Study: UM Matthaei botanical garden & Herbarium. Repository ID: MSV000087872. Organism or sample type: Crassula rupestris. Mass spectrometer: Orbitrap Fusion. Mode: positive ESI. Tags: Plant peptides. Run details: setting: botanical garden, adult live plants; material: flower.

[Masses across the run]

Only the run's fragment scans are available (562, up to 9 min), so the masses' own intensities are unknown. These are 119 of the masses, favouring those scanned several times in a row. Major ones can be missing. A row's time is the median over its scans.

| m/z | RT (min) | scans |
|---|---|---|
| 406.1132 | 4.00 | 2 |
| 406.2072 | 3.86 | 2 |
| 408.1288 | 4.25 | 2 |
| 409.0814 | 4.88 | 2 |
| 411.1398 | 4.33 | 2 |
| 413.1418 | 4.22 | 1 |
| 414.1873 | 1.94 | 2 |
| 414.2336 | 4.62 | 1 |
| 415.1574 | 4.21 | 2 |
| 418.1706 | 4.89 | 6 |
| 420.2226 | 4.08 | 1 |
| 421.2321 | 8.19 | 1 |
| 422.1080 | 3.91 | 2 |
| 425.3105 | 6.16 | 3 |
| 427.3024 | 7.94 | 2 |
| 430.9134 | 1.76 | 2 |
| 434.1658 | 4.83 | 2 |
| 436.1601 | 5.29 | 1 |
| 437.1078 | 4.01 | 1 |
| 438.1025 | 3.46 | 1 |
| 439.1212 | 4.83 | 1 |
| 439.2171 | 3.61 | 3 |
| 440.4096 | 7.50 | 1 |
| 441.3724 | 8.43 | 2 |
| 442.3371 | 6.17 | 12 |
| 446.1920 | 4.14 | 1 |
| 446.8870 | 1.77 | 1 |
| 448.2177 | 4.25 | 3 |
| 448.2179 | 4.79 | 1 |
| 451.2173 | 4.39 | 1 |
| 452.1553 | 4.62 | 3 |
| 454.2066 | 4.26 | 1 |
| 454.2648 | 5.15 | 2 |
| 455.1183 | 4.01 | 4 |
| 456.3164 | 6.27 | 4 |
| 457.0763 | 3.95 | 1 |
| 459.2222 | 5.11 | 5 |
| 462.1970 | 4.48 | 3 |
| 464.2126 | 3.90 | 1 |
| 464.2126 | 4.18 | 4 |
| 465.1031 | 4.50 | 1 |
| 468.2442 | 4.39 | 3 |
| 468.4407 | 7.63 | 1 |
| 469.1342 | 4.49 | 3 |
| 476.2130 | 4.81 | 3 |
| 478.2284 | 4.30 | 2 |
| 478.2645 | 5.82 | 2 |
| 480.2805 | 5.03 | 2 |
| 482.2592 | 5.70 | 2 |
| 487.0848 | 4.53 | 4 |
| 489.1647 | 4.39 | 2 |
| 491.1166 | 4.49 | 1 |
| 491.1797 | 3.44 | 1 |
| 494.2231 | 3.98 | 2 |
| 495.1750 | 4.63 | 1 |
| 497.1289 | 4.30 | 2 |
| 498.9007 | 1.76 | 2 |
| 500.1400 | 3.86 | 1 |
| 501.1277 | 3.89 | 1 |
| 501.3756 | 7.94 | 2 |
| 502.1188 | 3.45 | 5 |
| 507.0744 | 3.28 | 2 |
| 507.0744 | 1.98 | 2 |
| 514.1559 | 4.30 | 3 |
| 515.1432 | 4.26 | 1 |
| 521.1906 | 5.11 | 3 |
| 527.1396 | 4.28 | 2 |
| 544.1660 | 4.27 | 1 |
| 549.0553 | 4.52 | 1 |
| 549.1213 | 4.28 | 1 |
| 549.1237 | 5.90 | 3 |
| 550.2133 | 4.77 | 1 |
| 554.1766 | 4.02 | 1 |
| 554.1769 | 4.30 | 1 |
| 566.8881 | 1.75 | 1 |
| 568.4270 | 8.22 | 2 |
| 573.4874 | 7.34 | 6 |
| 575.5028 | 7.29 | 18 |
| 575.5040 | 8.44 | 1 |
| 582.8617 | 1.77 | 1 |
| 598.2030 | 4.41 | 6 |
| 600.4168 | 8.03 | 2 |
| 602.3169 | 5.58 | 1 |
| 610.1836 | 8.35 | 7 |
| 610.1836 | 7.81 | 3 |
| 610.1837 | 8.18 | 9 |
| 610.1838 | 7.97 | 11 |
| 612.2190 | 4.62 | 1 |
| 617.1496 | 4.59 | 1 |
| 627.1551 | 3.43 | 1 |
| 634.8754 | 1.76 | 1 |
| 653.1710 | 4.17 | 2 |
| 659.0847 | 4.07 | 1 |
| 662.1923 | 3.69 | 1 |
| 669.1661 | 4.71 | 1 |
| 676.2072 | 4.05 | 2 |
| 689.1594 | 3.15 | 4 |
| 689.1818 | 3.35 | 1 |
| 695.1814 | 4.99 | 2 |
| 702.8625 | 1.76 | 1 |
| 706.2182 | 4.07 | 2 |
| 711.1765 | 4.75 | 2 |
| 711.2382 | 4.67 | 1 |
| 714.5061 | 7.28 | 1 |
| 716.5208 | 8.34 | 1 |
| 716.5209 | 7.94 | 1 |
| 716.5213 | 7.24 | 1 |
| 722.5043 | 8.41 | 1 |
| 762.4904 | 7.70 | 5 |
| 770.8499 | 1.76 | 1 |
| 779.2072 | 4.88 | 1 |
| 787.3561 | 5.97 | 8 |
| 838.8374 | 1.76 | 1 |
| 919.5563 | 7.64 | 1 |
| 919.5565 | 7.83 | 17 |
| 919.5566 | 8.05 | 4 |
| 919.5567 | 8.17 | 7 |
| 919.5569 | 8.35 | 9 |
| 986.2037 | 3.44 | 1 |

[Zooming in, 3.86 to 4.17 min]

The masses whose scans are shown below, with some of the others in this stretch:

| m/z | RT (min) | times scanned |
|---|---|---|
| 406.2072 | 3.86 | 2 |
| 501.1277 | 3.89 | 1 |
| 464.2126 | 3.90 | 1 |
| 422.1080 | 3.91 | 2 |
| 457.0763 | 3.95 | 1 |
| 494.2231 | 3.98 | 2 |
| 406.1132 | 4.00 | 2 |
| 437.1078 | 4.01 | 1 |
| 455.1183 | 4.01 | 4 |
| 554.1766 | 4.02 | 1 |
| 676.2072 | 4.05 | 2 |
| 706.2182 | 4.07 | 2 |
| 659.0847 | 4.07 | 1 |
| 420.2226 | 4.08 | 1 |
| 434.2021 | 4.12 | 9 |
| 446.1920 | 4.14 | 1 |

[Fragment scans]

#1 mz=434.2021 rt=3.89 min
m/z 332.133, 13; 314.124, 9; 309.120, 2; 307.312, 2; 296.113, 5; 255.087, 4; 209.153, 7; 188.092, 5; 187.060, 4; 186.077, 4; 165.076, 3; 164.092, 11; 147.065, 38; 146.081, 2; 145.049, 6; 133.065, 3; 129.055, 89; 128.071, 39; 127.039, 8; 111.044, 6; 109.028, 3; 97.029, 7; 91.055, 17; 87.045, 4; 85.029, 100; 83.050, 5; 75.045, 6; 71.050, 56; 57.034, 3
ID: Ion formula C19H32NO10+; adduct and structure open. (p = 1.00). Class: Organooxygen compounds.
Assigned peaks: 71.050 = C4H7O+; 75.045 = C3H7O2+; 83.050 = C5H7O+; 85.029 = C4H5O2+; 87.045 = C4H7O2+; 91.055 = C7H7+; 97.029 = C5H5O2+; 111.044 = C6H7O2+; 127.039 = C6H7O3+; 129.055 = C6H9O3+; 145.049 = C6H9O4+; 147.065 = C6H11O4+; 164.092 = C6H14NO4+; 187.060 = C8H11O5+; 188.092 = C8H14NO4+; 209.153 = C13H21O2+; 314.124 = C14H20NO7+; 332.133 = C14H22NO8+

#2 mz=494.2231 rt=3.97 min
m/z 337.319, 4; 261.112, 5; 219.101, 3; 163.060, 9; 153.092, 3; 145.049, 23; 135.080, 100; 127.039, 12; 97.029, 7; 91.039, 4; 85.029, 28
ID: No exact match. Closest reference: jasminoside R, CC1=C(C(=O)OC2OC(COC3OC(CO)C(O)C(O)C3O)C(O)C(O)C2O)C(C)(C)CC=C1 ([M+NH4]+ 508.2389), shifted by -14.0157 (-CH2). So [M+NH4]+ of C21H32O12. The link is tentative.
Assigned peaks: 85.029 = C4H5O2+; 91.039 = C3H7O3+; 97.029 = C5H5O2+; 127.039 = C6H7O3+; 135.080 = C9H11O+; 145.049 = C6H9O4+; 153.092 = C9H13O2+; 163.060 = C6H11O5+

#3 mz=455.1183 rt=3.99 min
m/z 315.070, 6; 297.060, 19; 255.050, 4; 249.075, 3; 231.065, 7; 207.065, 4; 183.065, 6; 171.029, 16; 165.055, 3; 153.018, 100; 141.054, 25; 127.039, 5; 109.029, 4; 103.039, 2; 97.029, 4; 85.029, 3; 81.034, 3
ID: C20H23O12+; most likely C20H22O12 as [M+H]+. No structure assigned. (p = 1.00). Class: Organooxygen compounds.
Assigned peaks: 97.029 = C5H5O2+; 127.039 = C6H7O3+; 141.054 = C7H9O3+; 153.018 = C7H5O4+; 171.029 = C7H7O5+; 183.065 = C9H11O4+; 207.065 = C11H11O4+; 231.065 = C13H11O4+; 297.060 = C13H13O8+; 315.070 = C13H15O9+
Possible structures for C20H22O12 [M+H]+ (probability): COc1cc(O)cc(OC2OC(COC(=O)c3cc(O)c(O)c(O)c3)C(O)C(O)C2O)c1 44%; COc1cc(OC2OC(COC(=O)c3cc(O)c(O)c(O)c3)C(O)C(O)C2O)ccc1O 4%; other 52%

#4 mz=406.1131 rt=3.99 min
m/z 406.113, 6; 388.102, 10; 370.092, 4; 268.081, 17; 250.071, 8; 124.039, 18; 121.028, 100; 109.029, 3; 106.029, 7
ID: Ion formula C19H20NO9+; adduct and structure open. (p = 0.99).
Assigned peaks: 106.029 = C6H4NO+; 121.028 = C7H5O2+; 124.039 = C6H6NO2+; 250.071 = C12H12NO5+; 268.081 = C12H14NO6+; 388.102 = C19H18NO8+ (H2O lost); 406.113 = precursor

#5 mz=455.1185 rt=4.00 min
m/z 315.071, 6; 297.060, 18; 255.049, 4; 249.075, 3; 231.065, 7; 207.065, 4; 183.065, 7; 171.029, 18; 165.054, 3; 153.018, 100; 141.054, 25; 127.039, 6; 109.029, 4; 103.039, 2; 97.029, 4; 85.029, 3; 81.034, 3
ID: C20H23O12+; most likely C20H22O12 as [M+H]+. No structure assigned. (p = 1.00). Class: Organooxygen compounds.
Assigned peaks: 127.039 = C6H7O3+; 141.054 = C7H9O3+; 153.018 = C7H5O4+; 171.029 = C7H7O5+; 183.065 = C9H11O4+; 231.065 = C13H11O4+; 255.049 = C11H11O7+; 297.060 = C13H13O8+; 315.071 = C13H15O9+
Possible structures for C20H22O12 [M+H]+ (probability): COc1cc(O)cc(OC2OC(COC(=O)c3cc(O)c(O)c(O)c3)C(O)C(O)C2O)c1 44%; COc1cc(OC2OC(COC(=O)c3cc(O)c(O)c(O)c3)C(O)C(O)C2O)ccc1O 4%; other 52%

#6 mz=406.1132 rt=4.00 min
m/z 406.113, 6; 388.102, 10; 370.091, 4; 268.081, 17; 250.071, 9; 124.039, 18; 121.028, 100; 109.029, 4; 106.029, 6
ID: Ion formula C19H20NO9+; adduct and structure open. (p = 0.99).
Assigned peaks: 106.029 = C6H4NO+; 121.028 = C7H5O2+; 124.039 = C6H6NO2+; 250.071 = C12H12NO5+; 268.081 = C12H14NO6+; 370.091 = C19H16NO7+ (2 H2O lost); 388.102 = C19H18NO8+ (H2O lost); 406.113 = precursor

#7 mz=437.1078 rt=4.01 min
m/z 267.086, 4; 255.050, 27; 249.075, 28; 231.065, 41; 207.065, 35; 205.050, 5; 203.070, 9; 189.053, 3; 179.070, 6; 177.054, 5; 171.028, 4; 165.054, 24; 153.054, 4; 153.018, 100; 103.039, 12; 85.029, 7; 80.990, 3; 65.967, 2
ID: Comes out with scan 3, and the two masses fit one molecule, C20H22O12, as [M+H]+ there and [M+H-H2O]+ here. The ion is then C20H21O11+.
Assigned peaks: 85.029 = C4H5O2+; 103.039 = C4H7O3+; 153.018 = C7H5O4+; 165.054 = C9H9O3+; 171.028 = C7H7O5+; 177.054 = C10H9O3+; 179.070 = C10H11O3+; 203.070 = C12H11O3+; 205.050 = C11H9O4+; 207.065 = C11H11O4+; 231.065 = C13H11O4+; 249.075 = C13H13O5+; 255.050 = C11H11O7+; 267.086 = C13H15O6+

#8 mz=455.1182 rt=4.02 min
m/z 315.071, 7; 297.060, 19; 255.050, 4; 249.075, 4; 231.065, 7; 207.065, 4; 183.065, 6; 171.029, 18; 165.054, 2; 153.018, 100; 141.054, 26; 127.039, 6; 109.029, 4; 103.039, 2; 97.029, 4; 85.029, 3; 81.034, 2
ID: C20H23O12+; most likely C20H22O12 as [M+H]+. No structure assigned. (p = 1.00). Class: Organooxygen compounds.
Assigned peaks: 97.029 = C5H5O2+; 127.039 = C6H7O3+; 141.054 = C7H9O3+; 153.018 = C7H5O4+; 171.029 = C7H7O5+; 183.065 = C9H11O4+; 231.065 = C13H11O4+; 249.075 = C13H13O5+; 297.060 = C13H13O8+; 315.071 = C13H15O9+
Possible structures for C20H22O12 [M+H]+ (probability): COc1cc(O)cc(OC2OC(COC(=O)c3cc(O)c(O)c(O)c3)C(O)C(O)C2O)c1 44%; COc1cc(OC2OC(COC(=O)c3cc(O)c(O)c(O)c3)C(O)C(O)C2O)ccc1O 4%; other 52%

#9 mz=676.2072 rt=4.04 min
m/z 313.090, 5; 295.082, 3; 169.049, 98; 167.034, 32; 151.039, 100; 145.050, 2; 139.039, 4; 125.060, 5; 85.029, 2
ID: C28H38NO18+; most likely C28H34O18 as [M+NH4]+. No structure assigned. (p = 0.96).
Assigned peaks: 125.060 = C7H9O2+; 151.039 = C8H7O3+; 167.034 = C8H7O4+; 169.049 = C8H9O4+; 313.090 = C14H17O8+

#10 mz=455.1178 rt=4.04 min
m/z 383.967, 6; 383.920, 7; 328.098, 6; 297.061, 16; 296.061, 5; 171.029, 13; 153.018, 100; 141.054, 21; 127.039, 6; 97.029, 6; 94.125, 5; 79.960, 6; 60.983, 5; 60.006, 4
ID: C20H23O12+; most likely C20H22O12 as [M+H]+. No structure assigned. (p = 0.96). Class: Organooxygen compounds.
Assigned peaks: 97.029 = C5H5O2+; 127.039 = C6H7O3+; 141.054 = C7H9O3+; 153.018 = C7H5O4+; 171.029 = C7H7O5+; 297.061 = C13H13O8+
Possible structures for C20H22O12 [M+H]+ (probability): COc1cc(O)cc(OC2OC(COC(=O)c3cc(O)c(O)c(O)c3)C(O)C(O)C2O)c1 44%; COc1cc(OC2OC(COC(=O)c3cc(O)c(O)c(O)c3)C(O)C(O)C2O)ccc1O 4%; other 52%

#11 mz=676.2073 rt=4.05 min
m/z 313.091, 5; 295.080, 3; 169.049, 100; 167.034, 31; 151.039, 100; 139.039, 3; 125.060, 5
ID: C28H38NO18+; most likely C28H34O18 as [M+NH4]+. No structure assigned. (p = 0.96).
Assigned peaks: 125.060 = C7H9O2+; 151.039 = C8H7O3+; 167.034 = C8H7O4+; 169.049 = C8H9O4+; 313.091 = C14H17O8+

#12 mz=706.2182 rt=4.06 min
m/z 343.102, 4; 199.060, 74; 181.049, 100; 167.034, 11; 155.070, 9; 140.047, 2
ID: C29H40NO19+; most likely C29H36O19 as [M+NH4]+. No structure assigned. (p = 0.97). Class: Tannins.
Assigned peaks: 155.070 = C8H11O3+; 167.034 = C8H7O4+; 181.049 = C9H9O4+; 199.060 = C9H11O5+

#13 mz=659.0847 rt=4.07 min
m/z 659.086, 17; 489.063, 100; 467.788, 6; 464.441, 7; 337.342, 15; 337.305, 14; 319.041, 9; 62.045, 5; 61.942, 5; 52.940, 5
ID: Ion formula probably C27H24NaO18+. (p = 0.71).
Assigned peaks: 319.041 = C13H12NaO8+; 489.063 = C20H18NaO13+; 659.086 = precursor

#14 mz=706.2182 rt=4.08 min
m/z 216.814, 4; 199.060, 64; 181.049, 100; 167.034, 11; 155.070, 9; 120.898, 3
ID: C29H40NO19+; most likely C29H36O19 as [M+NH4]+. No structure assigned. (p = 0.97). Class: Tannins.
Assigned peaks: 155.070 = C8H11O3+; 167.034 = C8H7O4+; 181.049 = C9H9O4+; 199.060 = C9H11O5+

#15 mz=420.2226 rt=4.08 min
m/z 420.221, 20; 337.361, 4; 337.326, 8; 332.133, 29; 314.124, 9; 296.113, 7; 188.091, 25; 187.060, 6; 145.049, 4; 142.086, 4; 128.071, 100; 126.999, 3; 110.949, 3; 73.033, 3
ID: Ion formula C19H34NO9+; adduct and structure open. A better scan would help confirm this. (p = 0.95).
Assigned peaks: 187.060 = C8H11O5+; 188.091 = C8H14NO4+; 332.133 = C14H22NO8+ (C5H12O lost); 420.221 = precursor

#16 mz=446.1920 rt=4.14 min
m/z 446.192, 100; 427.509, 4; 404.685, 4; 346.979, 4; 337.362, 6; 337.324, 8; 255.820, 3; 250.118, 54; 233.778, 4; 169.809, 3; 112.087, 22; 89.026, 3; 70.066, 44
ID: Small ions: 112.087 C5H10N3+, 70.066 C4H8N+. Formula candidates: C22H28N3O7+ 0.38.

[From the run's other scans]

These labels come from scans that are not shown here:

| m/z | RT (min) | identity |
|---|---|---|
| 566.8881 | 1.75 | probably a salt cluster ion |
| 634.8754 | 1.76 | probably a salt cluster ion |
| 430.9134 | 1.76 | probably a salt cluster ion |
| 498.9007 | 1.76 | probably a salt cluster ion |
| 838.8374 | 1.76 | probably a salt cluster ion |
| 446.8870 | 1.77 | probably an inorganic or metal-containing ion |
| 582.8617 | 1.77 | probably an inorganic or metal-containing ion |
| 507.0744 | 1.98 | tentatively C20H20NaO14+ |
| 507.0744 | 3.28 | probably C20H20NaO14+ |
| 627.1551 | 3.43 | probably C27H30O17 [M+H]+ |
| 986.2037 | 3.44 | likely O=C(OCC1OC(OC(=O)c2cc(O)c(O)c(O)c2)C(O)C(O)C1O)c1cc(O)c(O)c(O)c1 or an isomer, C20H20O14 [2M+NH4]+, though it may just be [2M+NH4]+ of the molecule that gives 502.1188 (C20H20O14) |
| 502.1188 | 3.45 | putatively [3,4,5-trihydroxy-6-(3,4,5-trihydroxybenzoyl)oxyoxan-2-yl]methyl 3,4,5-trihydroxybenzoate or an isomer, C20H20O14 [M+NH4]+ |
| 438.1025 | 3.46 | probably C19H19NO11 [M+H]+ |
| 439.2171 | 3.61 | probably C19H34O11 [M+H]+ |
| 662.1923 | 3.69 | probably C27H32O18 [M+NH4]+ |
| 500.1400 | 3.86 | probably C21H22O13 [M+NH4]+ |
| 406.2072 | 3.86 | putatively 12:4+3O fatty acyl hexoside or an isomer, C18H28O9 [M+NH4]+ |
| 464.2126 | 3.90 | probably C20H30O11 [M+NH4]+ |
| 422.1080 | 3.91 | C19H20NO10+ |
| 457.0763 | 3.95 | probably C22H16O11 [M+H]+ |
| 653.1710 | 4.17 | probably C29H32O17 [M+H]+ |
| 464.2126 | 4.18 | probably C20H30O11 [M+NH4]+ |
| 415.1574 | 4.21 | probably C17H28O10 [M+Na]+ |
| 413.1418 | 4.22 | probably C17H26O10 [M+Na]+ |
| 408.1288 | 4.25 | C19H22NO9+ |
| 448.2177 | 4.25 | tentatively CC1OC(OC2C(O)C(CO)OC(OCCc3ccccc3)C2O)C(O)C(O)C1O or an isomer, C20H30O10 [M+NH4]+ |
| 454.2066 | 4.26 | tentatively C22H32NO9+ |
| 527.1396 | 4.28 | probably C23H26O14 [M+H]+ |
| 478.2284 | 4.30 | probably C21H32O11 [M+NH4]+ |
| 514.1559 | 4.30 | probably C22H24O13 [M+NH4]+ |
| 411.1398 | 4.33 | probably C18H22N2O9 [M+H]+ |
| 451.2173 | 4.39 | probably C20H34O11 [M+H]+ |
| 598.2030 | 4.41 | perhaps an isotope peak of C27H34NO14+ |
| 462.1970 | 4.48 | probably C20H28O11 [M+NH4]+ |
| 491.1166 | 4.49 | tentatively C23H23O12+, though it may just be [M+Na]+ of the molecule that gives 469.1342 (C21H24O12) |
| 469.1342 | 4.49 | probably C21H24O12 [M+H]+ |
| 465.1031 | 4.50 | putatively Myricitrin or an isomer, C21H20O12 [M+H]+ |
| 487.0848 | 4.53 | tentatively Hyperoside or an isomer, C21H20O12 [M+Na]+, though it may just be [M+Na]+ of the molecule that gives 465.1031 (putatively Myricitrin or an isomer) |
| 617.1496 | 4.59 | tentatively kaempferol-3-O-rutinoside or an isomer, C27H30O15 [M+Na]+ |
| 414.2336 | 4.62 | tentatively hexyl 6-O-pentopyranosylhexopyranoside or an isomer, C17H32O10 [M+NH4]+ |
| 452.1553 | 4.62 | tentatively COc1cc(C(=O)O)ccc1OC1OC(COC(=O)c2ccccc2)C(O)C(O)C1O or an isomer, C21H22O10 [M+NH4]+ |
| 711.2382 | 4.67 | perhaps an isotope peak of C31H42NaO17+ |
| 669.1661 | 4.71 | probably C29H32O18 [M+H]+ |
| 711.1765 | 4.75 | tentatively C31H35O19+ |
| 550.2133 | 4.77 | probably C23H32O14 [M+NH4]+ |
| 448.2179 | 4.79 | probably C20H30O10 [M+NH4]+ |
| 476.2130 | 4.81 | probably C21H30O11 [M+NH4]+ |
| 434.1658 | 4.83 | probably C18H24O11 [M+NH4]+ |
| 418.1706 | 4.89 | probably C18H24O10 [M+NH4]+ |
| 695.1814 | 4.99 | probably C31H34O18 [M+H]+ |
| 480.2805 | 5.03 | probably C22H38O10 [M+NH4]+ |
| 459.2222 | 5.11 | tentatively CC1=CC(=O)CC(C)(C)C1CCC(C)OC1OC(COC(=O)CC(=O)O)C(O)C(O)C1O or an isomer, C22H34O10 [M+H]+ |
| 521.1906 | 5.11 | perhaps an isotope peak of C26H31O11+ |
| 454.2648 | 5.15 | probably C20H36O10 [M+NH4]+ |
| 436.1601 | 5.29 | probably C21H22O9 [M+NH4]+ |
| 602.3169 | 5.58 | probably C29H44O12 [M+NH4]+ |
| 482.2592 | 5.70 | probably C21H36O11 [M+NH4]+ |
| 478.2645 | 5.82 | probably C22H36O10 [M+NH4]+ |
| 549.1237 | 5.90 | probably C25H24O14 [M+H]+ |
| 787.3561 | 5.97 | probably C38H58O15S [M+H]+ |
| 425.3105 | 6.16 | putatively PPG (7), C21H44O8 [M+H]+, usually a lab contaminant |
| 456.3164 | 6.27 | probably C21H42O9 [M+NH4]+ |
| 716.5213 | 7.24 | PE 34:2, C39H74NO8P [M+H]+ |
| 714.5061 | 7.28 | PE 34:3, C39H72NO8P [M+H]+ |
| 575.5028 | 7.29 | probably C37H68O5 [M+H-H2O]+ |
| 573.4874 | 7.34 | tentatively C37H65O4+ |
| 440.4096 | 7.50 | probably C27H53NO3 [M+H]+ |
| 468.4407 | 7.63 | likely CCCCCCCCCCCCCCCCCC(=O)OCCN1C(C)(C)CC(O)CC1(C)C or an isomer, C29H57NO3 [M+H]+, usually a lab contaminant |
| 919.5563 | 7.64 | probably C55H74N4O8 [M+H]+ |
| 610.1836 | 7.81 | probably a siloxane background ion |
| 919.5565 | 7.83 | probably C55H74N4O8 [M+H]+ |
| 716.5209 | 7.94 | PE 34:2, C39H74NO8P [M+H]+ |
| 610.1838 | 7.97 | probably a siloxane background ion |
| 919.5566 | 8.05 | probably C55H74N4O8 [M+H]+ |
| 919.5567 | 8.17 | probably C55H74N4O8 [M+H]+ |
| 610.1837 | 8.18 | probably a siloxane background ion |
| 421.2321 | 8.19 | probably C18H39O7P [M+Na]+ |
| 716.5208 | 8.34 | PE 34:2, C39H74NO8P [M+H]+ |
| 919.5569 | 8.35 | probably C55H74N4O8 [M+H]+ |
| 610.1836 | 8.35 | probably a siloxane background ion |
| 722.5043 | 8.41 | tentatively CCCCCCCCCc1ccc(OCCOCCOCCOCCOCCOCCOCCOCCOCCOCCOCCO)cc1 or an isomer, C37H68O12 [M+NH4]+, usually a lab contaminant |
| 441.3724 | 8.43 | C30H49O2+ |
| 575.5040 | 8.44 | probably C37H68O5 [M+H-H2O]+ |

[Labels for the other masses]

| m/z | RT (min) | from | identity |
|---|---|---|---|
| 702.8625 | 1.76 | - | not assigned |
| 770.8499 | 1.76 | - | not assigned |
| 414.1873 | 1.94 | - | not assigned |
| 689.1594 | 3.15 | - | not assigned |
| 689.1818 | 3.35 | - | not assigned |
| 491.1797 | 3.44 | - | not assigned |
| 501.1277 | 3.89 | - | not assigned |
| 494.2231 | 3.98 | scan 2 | probably C21H32O12 [M+NH4]+ |
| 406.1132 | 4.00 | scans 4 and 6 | C19H20NO9+ |
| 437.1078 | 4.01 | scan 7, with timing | probably [M+H-H2O]+ of the molecule that gives 455.1183 (C20H22O12) |
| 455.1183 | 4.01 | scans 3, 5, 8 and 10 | probably C20H22O12 [M+H]+ |
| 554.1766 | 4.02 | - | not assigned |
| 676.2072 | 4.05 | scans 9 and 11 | probably C28H34O18 [M+NH4]+ |
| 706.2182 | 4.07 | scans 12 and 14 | probably C29H36O19 [M+NH4]+ |
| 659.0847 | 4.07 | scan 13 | tentatively C27H24NaO18+ |
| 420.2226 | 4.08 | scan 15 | probably C19H34NO9+ |
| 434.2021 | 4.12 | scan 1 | C19H32NO10+ |
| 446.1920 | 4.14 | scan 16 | not assigned |
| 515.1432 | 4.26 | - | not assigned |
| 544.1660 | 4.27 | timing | probably [M+NH4]+ of the molecule that gives 527.1396 (C23H26O14) |
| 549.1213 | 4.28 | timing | probably [M+Na]+ of the molecule that gives 527.1396 (C23H26O14) |
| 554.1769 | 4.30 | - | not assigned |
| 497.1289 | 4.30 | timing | probably [M+H]+ of the molecule that gives 514.1559 (C22H24O13) |
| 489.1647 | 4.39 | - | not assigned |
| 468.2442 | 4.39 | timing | probably [M+NH4]+ of the molecule that gives 451.2173 (C20H34O11) |
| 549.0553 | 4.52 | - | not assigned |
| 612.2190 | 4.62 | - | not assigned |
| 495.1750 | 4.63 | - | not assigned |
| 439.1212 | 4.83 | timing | probably [M+Na]+ of the molecule that gives 434.1658 (C18H24O11) |
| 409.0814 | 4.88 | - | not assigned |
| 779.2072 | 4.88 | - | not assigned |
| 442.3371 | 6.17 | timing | probably [M+NH4]+ of the molecule that gives 425.3105 (putatively PPG (7)), usually a lab contaminant |
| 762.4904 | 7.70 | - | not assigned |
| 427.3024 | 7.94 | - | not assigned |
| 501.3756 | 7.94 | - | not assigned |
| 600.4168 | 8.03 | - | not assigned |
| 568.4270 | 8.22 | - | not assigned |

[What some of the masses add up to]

- At 4.01 min, 2 masses probably come from one molecule, C20H22O12: 455.1183 [M+H]+ and 437.1078 [M+H-H2O]+.
- At 4.28 min, 3 masses probably come from one molecule, C23H26O14: 527.1396 [M+H]+, 549.1213 [M+Na]+ and 544.1660 [M+NH4]+.
- At 4.30 min, 2 masses probably come from one molecule, C22H24O13: 514.1559 [M+NH4]+ and 497.1289 [M+H]+.
- At 4.39 min, 2 masses probably come from one molecule, C20H34O11: 451.2173 [M+H]+ and 468.2442 [M+NH4]+.
- At 4.83 min, 2 masses probably come from one molecule, C18H24O11: 434.1658 [M+NH4]+ and 439.1212 [M+Na]+.
- At 6.16 min, 2 masses probably come from one molecule, putatively PPG (7) (C21H44O8), usually a lab contaminant: 425.3105 [M+H]+ and 442.3371 [M+NH4]+.